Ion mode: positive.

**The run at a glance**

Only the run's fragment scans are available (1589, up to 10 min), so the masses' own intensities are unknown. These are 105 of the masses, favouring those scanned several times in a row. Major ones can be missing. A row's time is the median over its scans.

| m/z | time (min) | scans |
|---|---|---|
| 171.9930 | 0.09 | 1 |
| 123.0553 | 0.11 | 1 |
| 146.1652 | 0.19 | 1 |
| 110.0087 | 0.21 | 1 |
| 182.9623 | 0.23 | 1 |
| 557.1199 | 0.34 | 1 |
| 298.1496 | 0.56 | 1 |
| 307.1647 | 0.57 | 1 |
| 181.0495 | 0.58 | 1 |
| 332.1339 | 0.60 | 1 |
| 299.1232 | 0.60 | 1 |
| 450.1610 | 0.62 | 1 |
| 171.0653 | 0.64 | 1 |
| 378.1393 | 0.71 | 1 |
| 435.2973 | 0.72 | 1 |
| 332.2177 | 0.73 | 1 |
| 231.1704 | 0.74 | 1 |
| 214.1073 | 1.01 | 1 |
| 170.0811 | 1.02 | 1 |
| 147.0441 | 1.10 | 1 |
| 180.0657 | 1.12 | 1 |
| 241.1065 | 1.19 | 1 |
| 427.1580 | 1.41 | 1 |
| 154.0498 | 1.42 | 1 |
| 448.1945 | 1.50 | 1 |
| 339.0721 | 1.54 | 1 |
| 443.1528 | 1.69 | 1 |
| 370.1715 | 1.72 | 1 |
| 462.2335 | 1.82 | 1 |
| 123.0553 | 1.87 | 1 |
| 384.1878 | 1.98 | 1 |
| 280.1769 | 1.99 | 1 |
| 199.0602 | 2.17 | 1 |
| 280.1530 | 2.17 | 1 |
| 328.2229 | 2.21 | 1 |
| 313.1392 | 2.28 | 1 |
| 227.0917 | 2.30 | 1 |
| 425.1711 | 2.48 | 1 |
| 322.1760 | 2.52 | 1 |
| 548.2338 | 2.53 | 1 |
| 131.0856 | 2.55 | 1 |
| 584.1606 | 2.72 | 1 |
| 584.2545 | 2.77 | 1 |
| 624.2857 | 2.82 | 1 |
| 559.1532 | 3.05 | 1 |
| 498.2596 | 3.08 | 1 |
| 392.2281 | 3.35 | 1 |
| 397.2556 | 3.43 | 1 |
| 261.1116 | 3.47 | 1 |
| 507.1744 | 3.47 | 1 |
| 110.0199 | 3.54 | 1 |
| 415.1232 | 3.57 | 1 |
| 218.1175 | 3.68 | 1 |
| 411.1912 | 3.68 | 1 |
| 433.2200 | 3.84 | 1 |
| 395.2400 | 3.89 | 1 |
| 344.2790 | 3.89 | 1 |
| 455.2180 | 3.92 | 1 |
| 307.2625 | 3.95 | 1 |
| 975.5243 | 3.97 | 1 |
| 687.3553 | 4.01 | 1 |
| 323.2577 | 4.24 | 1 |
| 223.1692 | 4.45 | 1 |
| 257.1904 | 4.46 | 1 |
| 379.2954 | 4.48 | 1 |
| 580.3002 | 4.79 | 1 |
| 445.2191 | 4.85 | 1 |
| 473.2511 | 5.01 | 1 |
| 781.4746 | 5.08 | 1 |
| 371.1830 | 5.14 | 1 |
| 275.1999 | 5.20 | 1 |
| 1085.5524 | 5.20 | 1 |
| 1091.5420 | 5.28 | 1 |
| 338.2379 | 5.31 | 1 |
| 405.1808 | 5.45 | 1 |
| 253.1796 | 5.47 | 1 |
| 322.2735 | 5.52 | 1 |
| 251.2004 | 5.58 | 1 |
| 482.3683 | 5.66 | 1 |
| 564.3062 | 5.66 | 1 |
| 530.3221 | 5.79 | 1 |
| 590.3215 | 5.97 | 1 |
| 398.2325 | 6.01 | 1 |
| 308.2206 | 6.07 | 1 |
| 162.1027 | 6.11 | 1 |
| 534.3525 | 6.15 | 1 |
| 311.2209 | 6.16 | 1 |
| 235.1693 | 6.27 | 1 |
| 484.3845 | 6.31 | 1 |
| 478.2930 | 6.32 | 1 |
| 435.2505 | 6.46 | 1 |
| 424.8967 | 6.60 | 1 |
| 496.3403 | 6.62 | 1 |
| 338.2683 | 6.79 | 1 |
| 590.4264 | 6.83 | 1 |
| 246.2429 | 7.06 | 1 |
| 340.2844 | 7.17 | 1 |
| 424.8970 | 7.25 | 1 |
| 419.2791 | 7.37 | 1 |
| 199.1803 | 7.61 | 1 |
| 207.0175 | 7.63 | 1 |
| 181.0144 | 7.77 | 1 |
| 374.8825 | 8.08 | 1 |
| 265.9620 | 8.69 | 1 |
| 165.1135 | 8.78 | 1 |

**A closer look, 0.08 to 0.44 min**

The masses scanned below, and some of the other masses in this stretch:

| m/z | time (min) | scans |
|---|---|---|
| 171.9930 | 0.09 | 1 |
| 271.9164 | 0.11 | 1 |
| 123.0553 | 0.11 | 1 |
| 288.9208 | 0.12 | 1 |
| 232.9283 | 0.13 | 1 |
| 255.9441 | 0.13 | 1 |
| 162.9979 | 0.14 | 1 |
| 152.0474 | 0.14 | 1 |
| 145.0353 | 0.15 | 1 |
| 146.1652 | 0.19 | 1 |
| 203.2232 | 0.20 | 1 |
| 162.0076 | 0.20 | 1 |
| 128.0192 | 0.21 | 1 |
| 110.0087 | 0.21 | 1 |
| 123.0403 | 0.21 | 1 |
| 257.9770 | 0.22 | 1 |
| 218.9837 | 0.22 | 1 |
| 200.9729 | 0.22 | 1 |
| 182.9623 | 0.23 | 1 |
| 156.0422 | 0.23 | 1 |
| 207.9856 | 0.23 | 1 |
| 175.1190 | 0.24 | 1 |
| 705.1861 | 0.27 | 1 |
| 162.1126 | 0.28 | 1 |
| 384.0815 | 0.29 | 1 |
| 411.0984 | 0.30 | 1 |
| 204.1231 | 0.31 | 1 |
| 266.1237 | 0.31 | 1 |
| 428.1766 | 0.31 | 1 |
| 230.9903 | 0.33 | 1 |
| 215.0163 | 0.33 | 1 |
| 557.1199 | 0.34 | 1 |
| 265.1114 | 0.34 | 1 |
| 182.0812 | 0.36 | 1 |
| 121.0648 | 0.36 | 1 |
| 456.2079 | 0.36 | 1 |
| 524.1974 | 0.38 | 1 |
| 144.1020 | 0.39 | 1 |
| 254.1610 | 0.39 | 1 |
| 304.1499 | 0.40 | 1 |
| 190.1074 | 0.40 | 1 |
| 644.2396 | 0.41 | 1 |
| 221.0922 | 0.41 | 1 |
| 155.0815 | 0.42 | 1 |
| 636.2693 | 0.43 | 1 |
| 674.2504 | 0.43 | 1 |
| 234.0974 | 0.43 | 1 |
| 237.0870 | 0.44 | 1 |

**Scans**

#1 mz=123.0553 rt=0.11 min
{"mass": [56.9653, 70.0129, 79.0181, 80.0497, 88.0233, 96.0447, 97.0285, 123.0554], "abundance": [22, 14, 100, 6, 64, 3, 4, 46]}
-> Likely formula C6H6N2O ([M+H]+, ion C6H7N2O+). Confidence 0.97. Class: Pyridines and derivatives.
Structure candidates for C6H6N2O [M+H]+, most likely first: Nicotinamide, NC(=O)c1cccnc1: 0.42; none of these: 0.58
Assigned peaks: 123.0554 = precursor; 80.0497 = C5H6N+; 79.0181 = C5H3O+

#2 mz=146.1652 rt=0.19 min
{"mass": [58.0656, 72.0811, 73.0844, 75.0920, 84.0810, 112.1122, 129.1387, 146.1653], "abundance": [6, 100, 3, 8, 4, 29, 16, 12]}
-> Putatively spermidine (C7H19N3, [M+H]+): NCCCCNCCCN. Class: Organic nitrogen compounds / Organonitrogen compounds.
Assigned peaks: 146.1653 = precursor; 129.1387 = C7H17N2+; 75.0920 = C3H11N2+; 72.0811 = C4H10N+; 58.0656 = C3H8N+

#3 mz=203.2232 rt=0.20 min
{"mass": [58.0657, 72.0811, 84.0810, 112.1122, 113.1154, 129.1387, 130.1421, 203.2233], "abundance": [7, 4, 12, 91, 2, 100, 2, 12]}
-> [M+H]+ of Spermine (C10H26N4); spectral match. NCCCNCCCCNCCCN. Compound class: Organic nitrogen compounds > Organonitrogen compounds.
Assigned peaks: 203.2233 = precursor; 129.1387 = C7H17N2+; 84.0810 = C5H10N+; 72.0811 = C4H10N+; 58.0657 = C3H8N+

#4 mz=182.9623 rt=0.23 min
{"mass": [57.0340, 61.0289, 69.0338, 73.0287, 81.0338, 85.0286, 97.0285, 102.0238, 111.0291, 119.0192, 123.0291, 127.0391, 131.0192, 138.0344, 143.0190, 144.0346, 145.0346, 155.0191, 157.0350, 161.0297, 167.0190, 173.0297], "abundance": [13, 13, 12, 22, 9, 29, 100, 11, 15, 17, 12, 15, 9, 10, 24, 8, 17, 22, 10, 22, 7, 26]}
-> Not annotated.

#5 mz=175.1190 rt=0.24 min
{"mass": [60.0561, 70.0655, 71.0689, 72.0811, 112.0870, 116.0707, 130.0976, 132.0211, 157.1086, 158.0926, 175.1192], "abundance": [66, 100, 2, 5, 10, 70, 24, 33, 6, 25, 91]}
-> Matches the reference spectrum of Arginine. Formula C6H14N4O2, ion [M+H]+, structure N=C(N)NCCCC(N)C(=O)O. No standard was run, so an isomer is possible. Class: Organic acids and derivatives / Carboxylic acids and derivatives.
Assigned peaks: 175.1192 = precursor; 158.0926 = C6H12N3O2+; 157.1086 = C6H13N4O+; 130.0976 = C5H12N3O+; 116.0707 = C5H10NO2+; 112.0870 = C5H10N3+; 72.0811 = C4H10N+; 70.0655 = C4H8N+

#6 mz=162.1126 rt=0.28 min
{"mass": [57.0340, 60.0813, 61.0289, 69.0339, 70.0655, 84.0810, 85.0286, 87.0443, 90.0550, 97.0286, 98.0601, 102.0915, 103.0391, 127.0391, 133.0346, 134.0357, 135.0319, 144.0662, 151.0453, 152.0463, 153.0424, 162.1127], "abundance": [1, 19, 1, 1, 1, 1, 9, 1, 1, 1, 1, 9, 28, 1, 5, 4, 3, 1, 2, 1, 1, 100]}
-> The ion is C7H16NO3+. Confidence 1.00. Class: Organonitrogen compounds.
Assigned peaks: 162.1127 = precursor; 103.0391 = C4H7O3+; 102.0915 = C5H12NO+; 85.0286 = C4H5O2+; 69.0339 = C4H5O+; 60.0813 = C3H10N+

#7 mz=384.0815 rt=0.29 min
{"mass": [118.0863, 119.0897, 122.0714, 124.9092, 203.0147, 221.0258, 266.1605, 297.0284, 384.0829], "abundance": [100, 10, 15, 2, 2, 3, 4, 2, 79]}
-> C16H16F2N3O4S+ fits the precursor's mass; [M+H]+ of C16H15F2N3O4S. Structure not assigned.
Assigned peaks: 384.0829 = precursor; 122.0714 = C6H8N3+; 118.0863 = C5H12NO2+

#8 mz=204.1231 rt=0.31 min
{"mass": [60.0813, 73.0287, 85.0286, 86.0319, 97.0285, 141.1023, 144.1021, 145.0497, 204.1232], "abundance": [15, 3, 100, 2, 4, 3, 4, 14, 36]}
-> C9H18NO4, seen as [M]+. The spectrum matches Acetylcarnitine, C(CC(=O)O)(C[N+](C)(C)C)OC(C)=O (MSI level 2). Belongs to Fatty Acyls.
Assigned peaks: 204.1232 = precursor; 145.0497 = C6H9O4+; 144.1021 = C7H14NO2+; 85.0286 = C4H5O2+ acylcarnitine marker; 60.0813 = C3H10N+ protonated trimethylamine

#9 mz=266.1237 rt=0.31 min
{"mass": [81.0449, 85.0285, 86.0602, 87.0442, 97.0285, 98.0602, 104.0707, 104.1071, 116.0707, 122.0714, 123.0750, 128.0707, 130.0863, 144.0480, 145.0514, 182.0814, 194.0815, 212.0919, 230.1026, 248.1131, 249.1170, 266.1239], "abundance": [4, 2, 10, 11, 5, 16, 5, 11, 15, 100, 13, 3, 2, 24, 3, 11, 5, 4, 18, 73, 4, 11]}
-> The ion is C10H20NO7+. Confidence 1.00. Class: Carboxylic acids and derivatives.
Assigned peaks: 266.1239 = precursor; 248.1131 = C10H18NO6+; 230.1026 = C10H16NO5+; 212.0919 = C10H14NO4+; 194.0815 = C10H12NO3+; 182.0814 = C9H12NO3+; 116.0707 = C5H10NO2+; 104.1071 = C5H14NO+; 104.0707 = C4H10NO2+; 98.0602 = C5H8NO+; 97.0285 = C5H5O2+; 87.0442 = C4H7O2+; 86.0602 = C4H8NO+

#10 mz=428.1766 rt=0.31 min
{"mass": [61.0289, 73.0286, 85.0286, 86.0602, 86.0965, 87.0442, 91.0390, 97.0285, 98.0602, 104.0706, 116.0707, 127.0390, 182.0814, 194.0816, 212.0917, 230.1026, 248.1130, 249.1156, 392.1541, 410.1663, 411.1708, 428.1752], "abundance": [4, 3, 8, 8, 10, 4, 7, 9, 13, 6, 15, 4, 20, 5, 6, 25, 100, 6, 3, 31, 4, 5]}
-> Likely formula C16H29NO12 ([M+H]+, ion C16H30NO12+). Confidence 0.94.
Structure candidates for C16H29NO12 [M+H]+, most likely first: O=C(O)CCCNCC1(O)OCC(O)C(OC2OC(CO)C(O)C(O)C2O)C1O (in silico): 0.06; O=C(O)CCCNCC1(O)OC(CO)C(OC2OC(CO)C(O)C(O)C2O)C1O (in silico): 0.04; none of these: 0.90
Assigned peaks: 428.1752 = precursor; 410.1663 = C16H28NO11+; 248.1130 = C10H18NO6+; 230.1026 = C10H16NO5+; 212.0917 = C10H14NO4+; 194.0816 = C10H12NO3+; 182.0814 = C9H12NO3+; 127.0390 = C6H7O3+; 116.0707 = C5H10NO2+; 104.0706 = C4H10NO2+; 98.0602 = C5H8NO+; 97.0285 = C5H5O2+; 91.0390 = C3H7O3+; 87.0442 = C4H7O2+; 86.0965 = C5H12N+; 86.0602 = C4H8NO+; 85.0286 = C4H5O2+; 61.0289 = C2H5O2+

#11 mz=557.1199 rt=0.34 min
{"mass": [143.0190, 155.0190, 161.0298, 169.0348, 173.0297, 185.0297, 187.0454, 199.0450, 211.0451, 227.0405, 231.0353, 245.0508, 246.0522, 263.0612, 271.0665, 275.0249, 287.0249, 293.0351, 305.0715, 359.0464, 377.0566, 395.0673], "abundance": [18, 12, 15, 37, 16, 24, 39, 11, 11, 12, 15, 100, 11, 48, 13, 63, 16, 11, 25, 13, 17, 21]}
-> Losses from the precursor: C6H10O5 to 395.0673, C6H12O6 to 377.0566.

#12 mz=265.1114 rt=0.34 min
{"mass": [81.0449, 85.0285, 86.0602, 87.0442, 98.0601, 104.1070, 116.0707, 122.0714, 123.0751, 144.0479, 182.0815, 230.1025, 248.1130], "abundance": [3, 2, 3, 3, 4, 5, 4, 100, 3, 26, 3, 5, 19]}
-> The ion is C12H17N4OS+. Confidence 1.00. Class: Diazines.
Assigned peaks: 144.0479 = C6H10NOS+; 122.0714 = C6H8N3+

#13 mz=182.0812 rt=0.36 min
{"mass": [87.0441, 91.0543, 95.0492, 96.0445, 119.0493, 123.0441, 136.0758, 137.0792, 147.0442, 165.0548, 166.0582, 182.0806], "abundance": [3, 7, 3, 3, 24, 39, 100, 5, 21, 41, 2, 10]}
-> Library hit: Tyrosine; C9H11NO3; [M+H]+; NC(Cc1ccc(O)cc1)C(=O)O. Compound class: Organic acids and derivatives / Carboxylic acids and derivatives.
Assigned peaks: 182.0806 = precursor; 165.0548 = C9H9O3+; 147.0442 = C9H7O2+; 136.0758 = C8H10NO+; 123.0441 = C7H7O2+; 119.0493 = C8H7O+; 95.0492 = C6H7O+; 91.0543 = C7H7+

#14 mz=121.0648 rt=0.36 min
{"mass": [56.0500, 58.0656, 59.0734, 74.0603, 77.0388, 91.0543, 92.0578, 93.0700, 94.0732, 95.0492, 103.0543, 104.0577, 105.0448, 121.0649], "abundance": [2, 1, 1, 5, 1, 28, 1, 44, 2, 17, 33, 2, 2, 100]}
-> The ion is C8H9O+. Confidence 1.00.
Assigned peaks: 121.0649 = precursor; 103.0543 = C8H7+; 95.0492 = C6H7O+; 93.0700 = C7H9+; 91.0543 = C7H7+

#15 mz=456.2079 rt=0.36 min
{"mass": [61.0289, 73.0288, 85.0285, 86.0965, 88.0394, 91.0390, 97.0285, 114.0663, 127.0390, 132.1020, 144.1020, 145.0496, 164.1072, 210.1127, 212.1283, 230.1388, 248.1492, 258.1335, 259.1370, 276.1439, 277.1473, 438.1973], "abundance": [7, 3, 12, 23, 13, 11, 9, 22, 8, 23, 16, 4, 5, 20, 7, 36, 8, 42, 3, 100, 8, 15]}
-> Likely formula C18H33NO12 ([M+H]+, ion C18H34NO12+). Confidence 0.97.
Structure candidates for C18H33NO12 [M+H]+, most likely first: CC(C)CC(NCC1(O)OCC(O)C(OC2OC(CO)C(O)C(O)C2O)C1O)C(=O)O: 0.23; CC(C)CC(NCC1(O)OC(CO)C(OC2OC(CO)C(O)C(O)C2O)C1O)C(=O)O: 0.13; none of these: 0.64
Assigned peaks: 438.1973 = C18H32NO11+; 276.1439 = C12H22NO6+; 258.1335 = C12H20NO5+; 248.1492 = C11H22NO5+; 230.1388 = C11H20NO4+; 212.1283 = C11H18NO3+; 210.1127 = C11H16NO3+; 164.1072 = C10H14NO+; 145.0496 = C6H9O4+; 144.1020 = C7H14NO2+; 132.1020 = C6H14NO2+; 127.0390 = C6H7O3+; 97.0285 = C5H5O2+; 91.0390 = C3H7O3+; 88.0394 = C3H6NO2+; 86.0965 = C5H12N+; 85.0285 = C4H5O2+; 61.0289 = C2H5O2+

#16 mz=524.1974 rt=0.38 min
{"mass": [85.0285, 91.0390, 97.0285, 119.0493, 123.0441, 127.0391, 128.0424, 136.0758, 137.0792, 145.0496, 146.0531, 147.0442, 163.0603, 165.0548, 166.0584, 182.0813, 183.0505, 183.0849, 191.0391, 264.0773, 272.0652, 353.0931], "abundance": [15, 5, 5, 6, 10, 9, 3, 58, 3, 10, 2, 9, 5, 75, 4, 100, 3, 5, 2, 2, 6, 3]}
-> Small ions: 136.0758 C8H10NO+, 127.0391 C6H7O3+, 91.0390 C3H7O3+, 85.0285 C4H5O2+. Often a marker: 136.0758 (tyrosine immonium); isomers are possible.

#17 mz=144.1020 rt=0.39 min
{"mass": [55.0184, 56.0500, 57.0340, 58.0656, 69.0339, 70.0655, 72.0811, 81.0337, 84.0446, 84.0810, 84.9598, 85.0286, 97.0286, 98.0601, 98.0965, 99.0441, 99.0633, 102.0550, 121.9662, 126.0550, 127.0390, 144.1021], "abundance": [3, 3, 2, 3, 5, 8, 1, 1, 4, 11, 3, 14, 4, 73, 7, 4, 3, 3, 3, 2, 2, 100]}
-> The ion is C7H14NO2+. Confidence 1.00.
Assigned peaks: 144.1021 = precursor; 102.0550 = C4H8NO2+; 99.0441 = C5H7O2+; 98.0965 = C6H12N+; 98.0601 = C5H8NO+; 85.0286 = C4H5O2+; 84.0810 = C5H10N+; 84.0446 = C4H6NO+; 70.0655 = C4H8N+; 69.0339 = C4H5O+; 58.0656 = C3H8N+; 55.0184 = C3H3O+

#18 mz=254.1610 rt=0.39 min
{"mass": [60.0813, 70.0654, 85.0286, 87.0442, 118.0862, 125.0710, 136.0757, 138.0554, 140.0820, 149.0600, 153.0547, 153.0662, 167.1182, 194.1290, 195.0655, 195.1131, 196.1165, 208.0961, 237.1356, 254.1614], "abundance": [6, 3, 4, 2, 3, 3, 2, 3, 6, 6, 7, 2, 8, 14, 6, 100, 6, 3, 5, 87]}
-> The ion is C11H20N5O2+. Confidence 1.00. Class: Carboxylic acids and derivatives.
Assigned peaks: 254.1614 = precursor; 237.1356 = C11H17N4O2+; 195.1131 = C10H15N2O2+; 194.1290 = C10H16N3O+; 167.1182 = C9H15N2O+; 140.0820 = C6H10N3O+; 85.0286 = C4H5O2+; 60.0813 = C3H10N+

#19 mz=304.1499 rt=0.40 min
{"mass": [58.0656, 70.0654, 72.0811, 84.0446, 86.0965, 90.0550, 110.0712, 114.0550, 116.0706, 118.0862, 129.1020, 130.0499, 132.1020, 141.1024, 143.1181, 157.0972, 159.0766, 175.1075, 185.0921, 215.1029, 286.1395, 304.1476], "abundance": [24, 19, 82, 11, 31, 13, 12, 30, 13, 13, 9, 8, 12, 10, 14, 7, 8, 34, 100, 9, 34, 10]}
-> Likely formula C12H21N3O6 ([M+H]+, ion C12H22N3O6+). Confidence 0.94.
Assigned peaks: 304.1476 = precursor; 286.1395 = C12H20N3O5+; 215.1029 = C9H15N2O4+; 185.0921 = C8H13N2O3+; 175.1075 = C7H15N2O3+; 159.0766 = C6H11N2O3+; 157.0972 = C7H13N2O2+; 143.1181 = C7H15N2O+; 141.1024 = C7H13N2O+; 132.1020 = C6H14NO2+; 130.0499 = C5H8NO3+; 129.1020 = C6H13N2O+; 118.0862 = C5H12NO2+; 116.0706 = C5H10NO2+; 114.0550 = C5H8NO2+; 110.0712 = C5H8N3+; 90.0550 = C3H8NO2+; 86.0965 = C5H12N+; 84.0446 = C4H6NO+; 72.0811 = C4H10N+; 70.0654 = C4H8N+; 58.0656 = C3H8N+

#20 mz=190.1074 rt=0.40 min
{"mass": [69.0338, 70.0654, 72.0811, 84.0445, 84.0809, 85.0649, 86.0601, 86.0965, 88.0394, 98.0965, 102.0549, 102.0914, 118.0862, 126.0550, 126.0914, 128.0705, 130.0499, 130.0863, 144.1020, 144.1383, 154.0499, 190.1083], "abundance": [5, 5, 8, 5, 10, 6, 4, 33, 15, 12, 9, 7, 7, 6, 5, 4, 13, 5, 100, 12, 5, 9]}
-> The ion is C8H16NO4+. Confidence 1.00.
Assigned peaks: 190.1083 = precursor; 144.1020 = C7H14NO2+; 130.0863 = C6H12NO2+; 130.0499 = C5H8NO3+; 128.0705 = C6H10NO2+; 126.0914 = C7H12NO+; 126.0550 = C6H8NO2+; 118.0862 = C5H12NO2+; 102.0914 = C5H12NO+; 102.0549 = C4H8NO2+; 98.0965 = C6H12N+; 88.0394 = C3H6NO2+; 86.0965 = C5H12N+; 86.0601 = C4H8NO+; 85.0649 = C5H9O+; 84.0809 = C5H10N+; 84.0445 = C4H6NO+; 72.0811 = C4H10N+; 70.0654 = C4H8N+; 69.0338 = C4H5O+

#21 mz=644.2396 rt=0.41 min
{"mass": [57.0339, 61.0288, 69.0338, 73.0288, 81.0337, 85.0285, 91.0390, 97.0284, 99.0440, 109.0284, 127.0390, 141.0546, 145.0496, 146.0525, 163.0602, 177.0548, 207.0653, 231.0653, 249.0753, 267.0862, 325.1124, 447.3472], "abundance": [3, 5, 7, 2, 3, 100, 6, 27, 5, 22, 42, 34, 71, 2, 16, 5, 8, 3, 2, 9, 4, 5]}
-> The ion is C25H42NO18+. Confidence 1.00.
Assigned peaks: 325.1124 = C12H21O10+; 267.0862 = C13H15O6+; 207.0653 = C11H11O4+; 177.0548 = C10H9O3+; 163.0602 = C6H11O5+; 145.0496 = C6H9O4+; 141.0546 = C7H9O3+; 127.0390 = C6H7O3+; 109.0284 = C6H5O2+; 99.0440 = C5H7O2+; 97.0284 = C5H5O2+; 91.0390 = C3H7O3+; 85.0285 = C4H5O2+; 69.0338 = C4H5O+; 61.0288 = C2H5O2+

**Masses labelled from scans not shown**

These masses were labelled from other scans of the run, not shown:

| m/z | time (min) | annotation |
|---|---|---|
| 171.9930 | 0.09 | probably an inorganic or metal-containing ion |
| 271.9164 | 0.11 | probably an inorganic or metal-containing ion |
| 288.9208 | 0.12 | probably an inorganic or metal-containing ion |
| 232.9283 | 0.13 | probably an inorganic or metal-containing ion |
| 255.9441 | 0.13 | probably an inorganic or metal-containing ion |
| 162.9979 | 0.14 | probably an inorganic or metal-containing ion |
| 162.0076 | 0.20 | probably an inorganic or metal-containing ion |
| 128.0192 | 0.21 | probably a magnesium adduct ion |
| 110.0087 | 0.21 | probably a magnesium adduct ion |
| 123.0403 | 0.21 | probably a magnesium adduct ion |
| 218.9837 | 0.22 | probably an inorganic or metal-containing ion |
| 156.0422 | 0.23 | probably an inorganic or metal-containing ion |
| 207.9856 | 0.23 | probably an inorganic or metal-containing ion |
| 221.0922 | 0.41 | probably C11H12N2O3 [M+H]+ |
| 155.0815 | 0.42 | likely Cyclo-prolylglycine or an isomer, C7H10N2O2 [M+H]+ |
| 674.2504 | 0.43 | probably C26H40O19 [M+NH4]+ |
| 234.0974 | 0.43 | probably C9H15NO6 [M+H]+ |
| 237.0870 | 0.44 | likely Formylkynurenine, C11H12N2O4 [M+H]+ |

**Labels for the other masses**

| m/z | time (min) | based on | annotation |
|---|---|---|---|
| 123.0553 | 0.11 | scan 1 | probably C6H6N2O [M+H]+ |
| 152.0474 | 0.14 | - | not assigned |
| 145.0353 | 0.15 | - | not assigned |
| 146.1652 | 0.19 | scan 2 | putatively spermidine, C7H19N3 [M+H]+ |
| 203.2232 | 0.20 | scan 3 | putatively Spermine, C10H26N4 [M+H]+ |
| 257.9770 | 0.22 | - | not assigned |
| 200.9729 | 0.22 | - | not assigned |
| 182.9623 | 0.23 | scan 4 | not assigned |
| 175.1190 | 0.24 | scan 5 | putatively Arginine, C6H14N4O2 [M+H]+ |
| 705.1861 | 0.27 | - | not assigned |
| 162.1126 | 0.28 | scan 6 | C7H16NO3+ |
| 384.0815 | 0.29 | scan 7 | probably C16H15F2N3O4S [M+H]+ |
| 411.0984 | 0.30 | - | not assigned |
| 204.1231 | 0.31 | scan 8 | putatively Acetylcarnitine, C9H18NO4 [M]+ |
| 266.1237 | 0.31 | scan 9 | C10H20NO7+ |
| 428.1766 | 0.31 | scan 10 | probably C16H29NO12 [M+H]+ |
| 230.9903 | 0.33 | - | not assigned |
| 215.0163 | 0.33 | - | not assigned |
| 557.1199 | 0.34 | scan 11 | not assigned |
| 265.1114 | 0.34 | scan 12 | C12H17N4OS+ |
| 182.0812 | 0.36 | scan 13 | putatively Tyrosine, C9H11NO3 [M+H]+ |
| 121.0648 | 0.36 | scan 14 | C8H9O+ |
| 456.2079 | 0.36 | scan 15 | probably C18H33NO12 [M+H]+ |
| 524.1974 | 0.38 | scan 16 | not assigned |
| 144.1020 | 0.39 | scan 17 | C7H14NO2+ |
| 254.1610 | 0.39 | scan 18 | C11H20N5O2+ |
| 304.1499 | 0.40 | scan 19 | probably C12H21N3O6 [M+H]+ |
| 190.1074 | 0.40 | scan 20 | C8H16NO4+ |
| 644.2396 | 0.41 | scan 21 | C25H42NO18+ |
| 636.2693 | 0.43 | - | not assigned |